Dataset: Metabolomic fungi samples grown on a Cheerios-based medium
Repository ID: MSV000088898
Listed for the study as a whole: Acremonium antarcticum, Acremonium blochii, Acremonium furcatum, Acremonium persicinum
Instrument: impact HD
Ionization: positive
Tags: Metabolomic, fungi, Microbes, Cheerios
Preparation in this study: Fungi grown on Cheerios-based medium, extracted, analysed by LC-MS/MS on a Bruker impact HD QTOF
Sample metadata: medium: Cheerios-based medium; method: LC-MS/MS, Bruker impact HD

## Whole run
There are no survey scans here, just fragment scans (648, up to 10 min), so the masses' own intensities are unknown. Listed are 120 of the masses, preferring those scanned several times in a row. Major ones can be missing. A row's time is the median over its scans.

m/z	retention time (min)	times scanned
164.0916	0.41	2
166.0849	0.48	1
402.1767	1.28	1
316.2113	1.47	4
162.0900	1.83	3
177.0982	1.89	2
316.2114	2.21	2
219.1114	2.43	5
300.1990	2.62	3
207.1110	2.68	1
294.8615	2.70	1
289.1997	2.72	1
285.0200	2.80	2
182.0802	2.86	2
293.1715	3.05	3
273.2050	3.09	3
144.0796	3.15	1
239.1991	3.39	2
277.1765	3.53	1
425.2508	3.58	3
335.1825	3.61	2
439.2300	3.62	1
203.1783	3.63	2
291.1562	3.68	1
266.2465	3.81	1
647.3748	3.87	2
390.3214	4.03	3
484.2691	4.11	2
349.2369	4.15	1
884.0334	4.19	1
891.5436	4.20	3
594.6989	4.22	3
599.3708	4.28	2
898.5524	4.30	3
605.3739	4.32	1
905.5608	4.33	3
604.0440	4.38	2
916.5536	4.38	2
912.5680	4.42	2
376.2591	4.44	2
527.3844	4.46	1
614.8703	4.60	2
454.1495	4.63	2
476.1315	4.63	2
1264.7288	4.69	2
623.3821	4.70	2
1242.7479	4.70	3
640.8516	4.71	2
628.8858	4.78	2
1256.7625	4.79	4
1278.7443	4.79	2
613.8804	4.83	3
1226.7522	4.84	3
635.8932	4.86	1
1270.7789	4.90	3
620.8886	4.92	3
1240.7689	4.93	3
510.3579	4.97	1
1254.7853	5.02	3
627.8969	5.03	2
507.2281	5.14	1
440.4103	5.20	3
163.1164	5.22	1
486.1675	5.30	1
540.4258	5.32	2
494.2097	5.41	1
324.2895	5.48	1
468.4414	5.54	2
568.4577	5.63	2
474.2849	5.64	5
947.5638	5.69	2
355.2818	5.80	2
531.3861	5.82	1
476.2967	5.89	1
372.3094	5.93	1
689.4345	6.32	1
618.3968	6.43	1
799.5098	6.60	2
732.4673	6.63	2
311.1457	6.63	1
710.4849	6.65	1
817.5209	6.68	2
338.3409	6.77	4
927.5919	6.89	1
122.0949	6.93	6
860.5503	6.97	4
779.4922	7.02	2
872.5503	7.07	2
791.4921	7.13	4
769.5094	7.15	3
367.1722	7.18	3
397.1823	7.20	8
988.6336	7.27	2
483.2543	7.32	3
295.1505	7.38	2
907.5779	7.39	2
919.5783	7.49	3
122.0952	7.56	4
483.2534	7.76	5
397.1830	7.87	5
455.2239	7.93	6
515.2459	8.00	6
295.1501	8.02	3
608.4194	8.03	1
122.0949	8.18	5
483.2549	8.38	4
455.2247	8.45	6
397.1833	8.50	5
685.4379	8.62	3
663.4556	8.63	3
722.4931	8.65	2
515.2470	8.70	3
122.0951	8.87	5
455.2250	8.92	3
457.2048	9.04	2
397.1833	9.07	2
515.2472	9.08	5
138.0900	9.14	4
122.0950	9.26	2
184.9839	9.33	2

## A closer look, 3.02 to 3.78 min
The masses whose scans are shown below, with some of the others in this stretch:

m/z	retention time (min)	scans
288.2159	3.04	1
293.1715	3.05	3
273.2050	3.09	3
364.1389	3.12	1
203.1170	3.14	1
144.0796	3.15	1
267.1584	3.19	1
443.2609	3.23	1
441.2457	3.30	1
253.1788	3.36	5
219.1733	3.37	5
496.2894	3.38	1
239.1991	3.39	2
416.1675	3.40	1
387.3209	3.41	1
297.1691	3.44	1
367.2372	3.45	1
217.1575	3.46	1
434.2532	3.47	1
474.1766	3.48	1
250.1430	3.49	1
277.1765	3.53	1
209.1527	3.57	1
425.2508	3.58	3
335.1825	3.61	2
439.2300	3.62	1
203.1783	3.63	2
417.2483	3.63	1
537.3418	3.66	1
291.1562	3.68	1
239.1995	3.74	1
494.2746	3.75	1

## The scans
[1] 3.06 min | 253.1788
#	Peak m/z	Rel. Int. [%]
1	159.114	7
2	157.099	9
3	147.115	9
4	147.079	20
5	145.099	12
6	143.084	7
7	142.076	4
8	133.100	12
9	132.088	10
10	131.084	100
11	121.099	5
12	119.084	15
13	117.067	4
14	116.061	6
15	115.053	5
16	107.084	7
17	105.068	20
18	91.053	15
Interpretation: Ion C15H25O3+, likely [M+H]+ of C15H24O3; structure open.
Peak formulas, by exact mass: m/z 91.053 C7H7+; m/z 105.068 C8H9+; m/z 107.084 C8H11+; m/z 115.053 C9H7+; m/z 119.084 C9H11+; m/z 121.099 C9H13+; m/z 131.084 C10H11+; m/z 133.100 C10H13+; m/z 147.115 C11H15+; m/z 157.099 C12H13+; m/z 159.114 C12H15+

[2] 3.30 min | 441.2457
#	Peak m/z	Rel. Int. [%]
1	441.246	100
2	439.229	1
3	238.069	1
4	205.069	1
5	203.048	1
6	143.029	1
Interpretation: Best ion formula, uncertain: C23H37O8+. This ion alone may not settle the call.

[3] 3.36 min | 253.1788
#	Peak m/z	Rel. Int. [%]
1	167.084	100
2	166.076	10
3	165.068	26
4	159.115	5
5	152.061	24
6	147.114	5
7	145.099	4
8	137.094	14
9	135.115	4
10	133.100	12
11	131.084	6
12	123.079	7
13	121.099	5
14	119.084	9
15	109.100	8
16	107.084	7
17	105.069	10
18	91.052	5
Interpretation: Best ion formula, uncertain: C15H25O3+. Some main peaks are unassigned, so the spectrum may be mixed.

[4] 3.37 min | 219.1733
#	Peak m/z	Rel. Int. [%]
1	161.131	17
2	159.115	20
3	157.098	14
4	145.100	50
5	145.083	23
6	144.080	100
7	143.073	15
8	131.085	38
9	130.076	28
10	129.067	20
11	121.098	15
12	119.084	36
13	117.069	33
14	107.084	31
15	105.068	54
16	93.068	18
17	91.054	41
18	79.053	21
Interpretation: Composition C15H23O+; not identified further.
Peak formulas, by exact mass: m/z 79.053 C6H7+; m/z 91.054 C7H7+; m/z 93.068 C7H9+; m/z 105.068 C8H9+; m/z 107.084 C8H11+; m/z 117.069 C9H9+; m/z 119.084 C9H11+; m/z 121.098 C9H13+ loss of C6H10O; m/z 131.085 C10H11+ loss of C5H12O; m/z 145.100 C11H13+ loss of C4H10O; m/z 157.098 C12H13+; m/z 159.115 C12H15+ loss of C3H8O; m/z 161.131 C12H17+ loss of C3H6O

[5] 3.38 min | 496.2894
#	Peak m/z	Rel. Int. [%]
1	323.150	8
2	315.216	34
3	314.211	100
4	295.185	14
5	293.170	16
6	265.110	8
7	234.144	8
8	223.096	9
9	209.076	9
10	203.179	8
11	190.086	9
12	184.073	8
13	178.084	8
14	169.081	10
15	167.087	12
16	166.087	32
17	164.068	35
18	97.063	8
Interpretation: No confident formula. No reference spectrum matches.

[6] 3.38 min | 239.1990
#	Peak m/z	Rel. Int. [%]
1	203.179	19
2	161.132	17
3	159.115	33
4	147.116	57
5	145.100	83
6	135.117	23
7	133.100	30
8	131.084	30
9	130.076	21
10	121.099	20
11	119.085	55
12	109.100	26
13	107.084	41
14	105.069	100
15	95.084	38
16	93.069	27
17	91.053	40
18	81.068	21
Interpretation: Ion C15H27O2+, likely [M+H]+ of C15H26O2; structure open.
Peak formulas, by exact mass: m/z 81.068 C6H9+; m/z 91.053 C7H7+; m/z 93.069 C7H9+; m/z 95.084 C7H11+; m/z 105.069 C8H9+; m/z 107.084 C8H11+; m/z 109.100 C8H13+; m/z 119.085 C9H11+; m/z 121.099 C9H13+; m/z 131.084 C10H11+; m/z 135.117 C10H15+; m/z 159.115 C12H15+; m/z 161.132 C12H17+; m/z 203.179 C15H23+ loss of 2 H2O

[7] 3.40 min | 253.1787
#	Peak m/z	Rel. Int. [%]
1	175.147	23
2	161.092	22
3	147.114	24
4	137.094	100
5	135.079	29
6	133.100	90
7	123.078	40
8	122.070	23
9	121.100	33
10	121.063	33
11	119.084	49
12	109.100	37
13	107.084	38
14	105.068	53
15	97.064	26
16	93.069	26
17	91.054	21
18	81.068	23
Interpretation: Ion C15H25O3+, likely [M+H]+ of C15H24O3; structure open.
Peak formulas, by exact mass: m/z 81.068 C6H9+; m/z 91.054 C7H7+; m/z 93.069 C7H9+; m/z 97.064 C6H9O+; m/z 105.068 C8H9+; m/z 107.084 C8H11+; m/z 109.100 C8H13+; m/z 119.084 C9H11+; m/z 121.063 C8H9O+; m/z 121.100 C9H13+; m/z 123.078 C8H11O+; m/z 133.100 C10H13+; m/z 135.079 C9H11O+; m/z 137.094 C9H13O+; m/z 147.114 C11H15+; m/z 175.147 C13H19+ loss of C2H6O3

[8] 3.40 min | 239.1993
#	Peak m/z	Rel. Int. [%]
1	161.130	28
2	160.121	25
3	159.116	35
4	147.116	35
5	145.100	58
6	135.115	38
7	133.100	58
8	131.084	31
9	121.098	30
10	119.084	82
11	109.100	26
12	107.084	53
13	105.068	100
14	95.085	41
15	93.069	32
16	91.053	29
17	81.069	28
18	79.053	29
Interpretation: Composition C15H27O2+; not identified further.
Possible structures for C15H26O2 [M+H]+ (probability): 12% 1beta,6alpha-dihydroxy-4(14)-eudesmene, C=C1CCC(O)C2(C)CCC(C(C)C)C(O)C12; 88% not listed
Peak formulas, by exact mass: m/z 79.053 C6H7+; m/z 81.069 C6H9+; m/z 91.053 C7H7+; m/z 93.069 C7H9+; m/z 95.085 C7H11+; m/z 105.068 C8H9+; m/z 107.084 C8H11+; m/z 109.100 C8H13+; m/z 119.084 C9H11+; m/z 131.084 C10H11+; m/z 135.115 C10H15+; m/z 159.116 C12H15+; m/z 161.130 C12H17+

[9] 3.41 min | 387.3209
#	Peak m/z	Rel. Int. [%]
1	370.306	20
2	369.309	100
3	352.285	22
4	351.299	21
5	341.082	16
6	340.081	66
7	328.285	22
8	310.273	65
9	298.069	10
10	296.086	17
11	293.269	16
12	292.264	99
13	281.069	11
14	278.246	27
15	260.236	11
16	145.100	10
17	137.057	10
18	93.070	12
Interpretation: Neutral losses: H2O to 369.309, H2O + NH3 to 352.285, 2 H2O to 351.299. By mass alone: 93.070 C7H9+. No confident formula. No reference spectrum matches.

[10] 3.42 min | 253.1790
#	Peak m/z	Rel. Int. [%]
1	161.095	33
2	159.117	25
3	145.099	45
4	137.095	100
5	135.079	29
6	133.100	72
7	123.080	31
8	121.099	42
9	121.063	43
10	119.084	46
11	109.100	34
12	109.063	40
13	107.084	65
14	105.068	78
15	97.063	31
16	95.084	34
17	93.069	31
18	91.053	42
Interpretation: Composition C15H25O3+; not identified further.
Peak formulas, by exact mass: m/z 91.053 C7H7+; m/z 93.069 C7H9+; m/z 95.084 C7H11+; m/z 97.063 C6H9O+; m/z 105.068 C8H9+; m/z 107.084 C8H11+; m/z 109.063 C7H9O+; m/z 109.100 C8H13+; m/z 119.084 C9H11+; m/z 121.063 C8H9O+; m/z 121.099 C9H13+; m/z 123.080 C8H11O+; m/z 133.100 C10H13+; m/z 135.079 C9H11O+; m/z 137.095 C9H13O+

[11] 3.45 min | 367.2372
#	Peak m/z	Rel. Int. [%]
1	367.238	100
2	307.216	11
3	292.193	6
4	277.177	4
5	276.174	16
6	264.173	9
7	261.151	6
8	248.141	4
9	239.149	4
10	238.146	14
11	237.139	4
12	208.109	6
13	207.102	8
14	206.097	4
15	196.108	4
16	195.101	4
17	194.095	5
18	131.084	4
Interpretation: [M+H]+, C23H30N2O2, C=CC(C)(C)c1[nH]c2cccc3c2c1CC1C3C(OC(C)=O)C(C)CN1C, Fumigaclavine C [level 2]. Compound class: Alkaloids and derivatives / Ergoline and derivatives.
Peak formulas, by exact mass: m/z 194.095 C14H12N+; m/z 206.097 C15H12N+; m/z 208.109 C15H14N+; m/z 237.139 C16H17N2+; m/z 248.141 C18H18N+; m/z 264.173 C19H22N+; m/z 276.174 C20H22N+ loss of C3H9NO2; m/z 307.216 C21H27N2+ from *C1C(C)CN(C)C2Cc3c(C(C)(C)C=C)[nH]c4cccc(c34)C12; m/z 367.238 C23H31N2O2+ (precursor)

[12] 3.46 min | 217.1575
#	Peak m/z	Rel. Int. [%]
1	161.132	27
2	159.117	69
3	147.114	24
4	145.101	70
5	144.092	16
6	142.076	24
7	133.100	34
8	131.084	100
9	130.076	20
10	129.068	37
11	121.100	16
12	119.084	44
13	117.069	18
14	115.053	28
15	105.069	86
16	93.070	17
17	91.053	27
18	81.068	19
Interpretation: Composition C15H21O+; not identified further.
Peak formulas, by exact mass: m/z 81.068 C6H9+; m/z 91.053 C7H7+; m/z 93.070 C7H9+; m/z 105.069 C8H9+; m/z 115.053 C9H7+; m/z 117.069 C9H9+; m/z 119.084 C9H11+ loss of C6H10O; m/z 121.100 C9H13+ loss of C6H8O; m/z 129.068 C10H9+ loss of C5H12O; m/z 131.084 C10H11+ loss of C5H10O; m/z 133.100 C10H13+ loss of C5H8O; m/z 145.101 C11H13+ loss of C4H8O; m/z 147.114 C11H15+ loss of C4H6O; m/z 159.117 C12H15+ loss of C3H6O; m/z 161.132 C12H17+ loss of C3H4O

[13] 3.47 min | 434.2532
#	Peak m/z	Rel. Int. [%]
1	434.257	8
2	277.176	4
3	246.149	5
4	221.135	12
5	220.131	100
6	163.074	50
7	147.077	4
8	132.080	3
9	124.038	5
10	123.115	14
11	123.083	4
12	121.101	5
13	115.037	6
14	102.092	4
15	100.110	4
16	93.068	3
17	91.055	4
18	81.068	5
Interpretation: Best ion formula, uncertain: C24H36NO6+.
Peak formulas, by exact mass: m/z 81.068 C6H9+; m/z 102.092 C5H12NO+; m/z 115.037 C5H7O3+; m/z 121.101 C9H13+; m/z 123.115 C9H15+; m/z 124.038 C6H6NO2+; m/z 163.074 C10H11O2+; m/z 220.131 C13H18NO2+

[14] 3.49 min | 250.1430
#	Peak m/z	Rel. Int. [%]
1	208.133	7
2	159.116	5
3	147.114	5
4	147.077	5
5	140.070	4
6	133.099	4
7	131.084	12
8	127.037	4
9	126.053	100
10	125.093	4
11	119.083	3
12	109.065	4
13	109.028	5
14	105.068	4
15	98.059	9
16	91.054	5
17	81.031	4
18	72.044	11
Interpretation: Best ion formula, uncertain: C14H20NO3+.
Peak formulas, by exact mass: m/z 72.044 C3H6NO+; m/z 91.054 C7H7+; m/z 98.059 C5H8NO+; m/z 109.028 C6H5O2+; m/z 109.065 C7H9O+; m/z 125.093 C8H13O+; m/z 126.053 C6H8NO2+; m/z 131.084 C10H11+; m/z 133.099 C10H13+; m/z 140.070 C7H10NO2+; m/z 147.077 C10H11O+; m/z 147.114 C11H15+; m/z 159.116 C12H15+ loss of C2H5NO3; m/z 208.133 C12H18NO2+ loss of C2H2O

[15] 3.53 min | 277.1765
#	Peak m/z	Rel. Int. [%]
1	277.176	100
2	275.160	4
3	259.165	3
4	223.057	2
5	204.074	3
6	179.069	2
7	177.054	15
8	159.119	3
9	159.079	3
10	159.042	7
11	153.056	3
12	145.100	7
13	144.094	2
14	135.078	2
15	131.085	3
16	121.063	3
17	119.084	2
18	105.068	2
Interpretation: Best ion formula, uncertain: C17H25O3+.
Peak formulas, by exact mass: m/z 105.068 C8H9+; m/z 119.084 C9H11+; m/z 121.063 C8H9O+; m/z 131.085 C10H11+; m/z 135.078 C9H11O+; m/z 145.100 C11H13+; m/z 159.079 C11H11O+; m/z 177.054 C10H9O3+; m/z 179.069 C10H11O3+ loss of C7H14; m/z 259.165 C17H23O2+ loss of H2O; m/z 277.176 C17H25O3+ (precursor)

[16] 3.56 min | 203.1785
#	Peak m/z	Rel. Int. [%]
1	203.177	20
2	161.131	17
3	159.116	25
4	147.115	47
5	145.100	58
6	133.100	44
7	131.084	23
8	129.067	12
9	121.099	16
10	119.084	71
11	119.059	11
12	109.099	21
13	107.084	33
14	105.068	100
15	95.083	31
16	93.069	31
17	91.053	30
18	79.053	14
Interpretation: Composition C15H23+; not identified further.
Peak formulas, by exact mass: m/z 79.053 C6H7+; m/z 91.053 C7H7+; m/z 93.069 C7H9+; m/z 105.068 C8H9+ loss of C7H14; m/z 107.084 C8H11+ loss of C7H12; m/z 109.099 C8H13+ loss of C7H10; m/z 119.084 C9H11+ loss of C6H12; m/z 121.099 C9H13+ loss of C6H10; m/z 131.084 C10H11+ loss of C5H12; m/z 133.100 C10H13+ loss of C5H10; m/z 145.100 C11H13+ loss of C4H10; m/z 147.115 C11H15+ loss of C4H8; m/z 159.116 C12H15+ loss of C3H8; m/z 161.131 C12H17+ loss of C3H6; m/z 203.177 C15H23+ (precursor)

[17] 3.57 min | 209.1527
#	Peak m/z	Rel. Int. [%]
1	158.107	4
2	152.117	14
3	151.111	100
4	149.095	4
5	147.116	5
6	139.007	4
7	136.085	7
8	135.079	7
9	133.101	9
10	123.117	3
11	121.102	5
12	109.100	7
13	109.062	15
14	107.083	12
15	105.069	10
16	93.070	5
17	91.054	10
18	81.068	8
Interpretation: Composition C13H21O2+; not identified further.
Possible structures (probability): 6% 3,5,5-trimethyl-2-(3-oxobutyl)cyclohex-3-en-1-one, CC(=O)CCC1C(=O)CC(C)(C)C=C1C as [M+H]+; 5% 9-Epiblumenol B, CC1=CC(=O)CC(C)(C)C1(O)CCC(C)O as [M+H-H2O]+; 89% not listed
Peak formulas, by exact mass: m/z 81.068 C6H9+; m/z 91.054 C7H7+; m/z 93.070 C7H9+; m/z 105.069 C8H9+; m/z 107.083 C8H11+; m/z 109.100 C8H13+; m/z 133.101 C10H13+ loss of C3H8O2; m/z 135.079 C9H11O+ loss of C4H10O; m/z 147.116 C11H15+ loss of C2H6O2; m/z 151.111 C10H15O+ loss of C3H6O

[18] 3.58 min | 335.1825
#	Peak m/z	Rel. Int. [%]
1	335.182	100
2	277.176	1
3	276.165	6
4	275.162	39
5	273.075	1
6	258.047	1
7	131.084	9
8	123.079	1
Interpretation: Ion C19H27O5+, likely [M+H]+ of C19H26O5; structure open. A better scan would help confirm this.
Peak formulas, by exact mass: m/z 131.084 C10H11+; m/z 275.162 C17H23O3+ loss of C2H4O2; m/z 335.182 C19H27O5+ (precursor)

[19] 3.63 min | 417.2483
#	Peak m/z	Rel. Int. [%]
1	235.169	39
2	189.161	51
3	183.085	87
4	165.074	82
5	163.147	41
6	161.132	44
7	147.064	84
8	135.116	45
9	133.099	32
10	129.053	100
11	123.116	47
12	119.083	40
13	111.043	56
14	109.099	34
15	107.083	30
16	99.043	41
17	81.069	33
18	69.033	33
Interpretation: By mass alone: 163.147 C12H19+. Tentative formulas, best first: C21H37O8+ 0.32. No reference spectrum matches.

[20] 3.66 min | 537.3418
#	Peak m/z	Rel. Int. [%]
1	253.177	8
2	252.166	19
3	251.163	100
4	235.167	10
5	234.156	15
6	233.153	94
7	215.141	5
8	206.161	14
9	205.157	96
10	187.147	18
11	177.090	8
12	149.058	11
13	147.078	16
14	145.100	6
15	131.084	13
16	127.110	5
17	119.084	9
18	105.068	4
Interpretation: Best ion formula, uncertain: C30H49O8+.
Peak formulas, by exact mass: m/z 105.068 C8H9+; m/z 119.084 C9H11+; m/z 127.110 C8H15O+; m/z 131.084 C10H11+; m/z 145.100 C11H13+; m/z 147.078 C10H11O+; m/z 149.058 C9H9O2+; m/z 177.090 C11H13O2+; m/z 187.147 C14H19+; m/z 205.157 C14H21O+; m/z 215.141 C15H19O+; m/z 233.153 C15H21O2+; m/z 235.167 C15H23O2+; m/z 251.163 C15H23O3+; m/z 253.177 C15H25O3+

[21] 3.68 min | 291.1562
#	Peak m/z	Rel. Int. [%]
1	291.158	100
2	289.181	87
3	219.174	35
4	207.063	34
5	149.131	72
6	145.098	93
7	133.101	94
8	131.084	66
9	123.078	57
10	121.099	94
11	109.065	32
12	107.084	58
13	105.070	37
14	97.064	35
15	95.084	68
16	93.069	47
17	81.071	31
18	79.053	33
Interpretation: Neutral losses: C6H10O4 to 145.098. By mass alone: 93.069 C7H9+, 81.071 C6H9+. No confident formula. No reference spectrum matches.

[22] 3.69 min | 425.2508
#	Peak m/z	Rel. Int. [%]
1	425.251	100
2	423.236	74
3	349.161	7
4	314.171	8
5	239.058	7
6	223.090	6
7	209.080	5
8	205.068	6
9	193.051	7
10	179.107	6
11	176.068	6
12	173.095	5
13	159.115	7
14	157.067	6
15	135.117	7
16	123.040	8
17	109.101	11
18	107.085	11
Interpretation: By mass alone: 109.101 C8H13+, 107.085 C8H11+. No confident formula. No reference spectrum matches.

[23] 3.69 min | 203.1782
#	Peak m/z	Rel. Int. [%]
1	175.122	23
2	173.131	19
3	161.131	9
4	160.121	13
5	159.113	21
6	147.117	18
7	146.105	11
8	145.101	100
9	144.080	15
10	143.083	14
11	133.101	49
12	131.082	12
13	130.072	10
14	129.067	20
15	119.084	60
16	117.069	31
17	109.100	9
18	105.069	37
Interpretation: Composition C15H23+; not identified further.
Peak formulas, by exact mass: m/z 105.069 C8H9+ loss of C7H14; m/z 109.100 C8H13+ loss of C7H10; m/z 117.069 C9H9+ loss of C6H14; m/z 119.084 C9H11+ loss of C6H12; m/z 133.101 C10H13+ loss of C5H10; m/z 145.101 C11H13+ loss of C4H10; m/z 147.117 C11H15+ loss of C4H8; m/z 161.131 C12H17+ loss of C3H6; m/z 173.131 C13H17+ loss of C2H6

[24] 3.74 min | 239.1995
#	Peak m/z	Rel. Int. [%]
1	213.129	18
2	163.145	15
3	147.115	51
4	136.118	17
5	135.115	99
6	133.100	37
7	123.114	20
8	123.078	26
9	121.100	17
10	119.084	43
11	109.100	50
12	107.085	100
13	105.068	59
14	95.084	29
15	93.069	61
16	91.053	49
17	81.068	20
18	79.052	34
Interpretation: Composition C15H27O2+; not identified further.
Peak formulas, by exact mass: m/z 79.052 C6H7+; m/z 81.068 C6H9+; m/z 91.053 C7H7+; m/z 93.069 C7H9+; m/z 95.084 C7H11+; m/z 105.068 C8H9+; m/z 107.085 C8H11+; m/z 109.100 C8H13+; m/z 119.084 C9H11+; m/z 121.100 C9H13+; m/z 123.078 C8H11O+; m/z 123.114 C9H15+; m/z 135.115 C10H15+; m/z 163.145 C12H19+ loss of C3H8O2

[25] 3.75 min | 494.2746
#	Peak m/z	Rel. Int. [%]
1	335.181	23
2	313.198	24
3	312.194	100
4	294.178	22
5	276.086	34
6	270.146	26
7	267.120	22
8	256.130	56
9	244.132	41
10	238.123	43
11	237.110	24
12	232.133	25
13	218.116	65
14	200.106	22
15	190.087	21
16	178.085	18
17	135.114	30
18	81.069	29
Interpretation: Tentative formulas, best first: C26H40NO8+ 0.18. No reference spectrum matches.

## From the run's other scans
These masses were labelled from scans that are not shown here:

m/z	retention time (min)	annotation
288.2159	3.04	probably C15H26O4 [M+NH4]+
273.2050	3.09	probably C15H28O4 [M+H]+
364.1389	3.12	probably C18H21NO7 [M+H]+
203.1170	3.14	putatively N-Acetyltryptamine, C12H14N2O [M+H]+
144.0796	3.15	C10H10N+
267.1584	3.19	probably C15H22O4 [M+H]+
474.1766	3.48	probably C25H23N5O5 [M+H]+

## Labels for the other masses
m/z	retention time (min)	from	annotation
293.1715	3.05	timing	probably [M+Na]+ of the molecule that gives 288.2159 (C15H26O4)
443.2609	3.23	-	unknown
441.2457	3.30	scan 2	tentatively C23H37O8+
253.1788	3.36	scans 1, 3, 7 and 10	probably C15H24O3 [M+H]+
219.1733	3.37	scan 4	C15H23O+
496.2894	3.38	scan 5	unknown
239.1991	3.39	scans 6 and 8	probably C15H26O2 [M+H]+
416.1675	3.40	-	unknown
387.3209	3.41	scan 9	unknown
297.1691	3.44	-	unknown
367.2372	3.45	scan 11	putatively Fumigaclavine C, C23H30N2O2 [M+H]+
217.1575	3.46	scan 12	C15H21O+
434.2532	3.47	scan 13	tentatively C24H36NO6+
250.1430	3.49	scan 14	tentatively C14H20NO3+
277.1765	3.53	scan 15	tentatively C17H25O3+
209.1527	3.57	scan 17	C13H21O2+
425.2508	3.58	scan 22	unknown
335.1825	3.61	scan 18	probably C19H26O5 [M+H]+
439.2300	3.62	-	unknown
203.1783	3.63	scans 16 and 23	C15H23+
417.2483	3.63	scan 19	unknown
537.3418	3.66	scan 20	tentatively C30H49O8+
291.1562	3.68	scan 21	unknown
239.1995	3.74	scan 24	C15H27O2+
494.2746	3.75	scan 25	unknown

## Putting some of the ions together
- At 3.04 min, 2 masses probably come from one molecule, C15H26O4: 288.2159 [M+NH4]+ and 293.1715 [M+Na]+.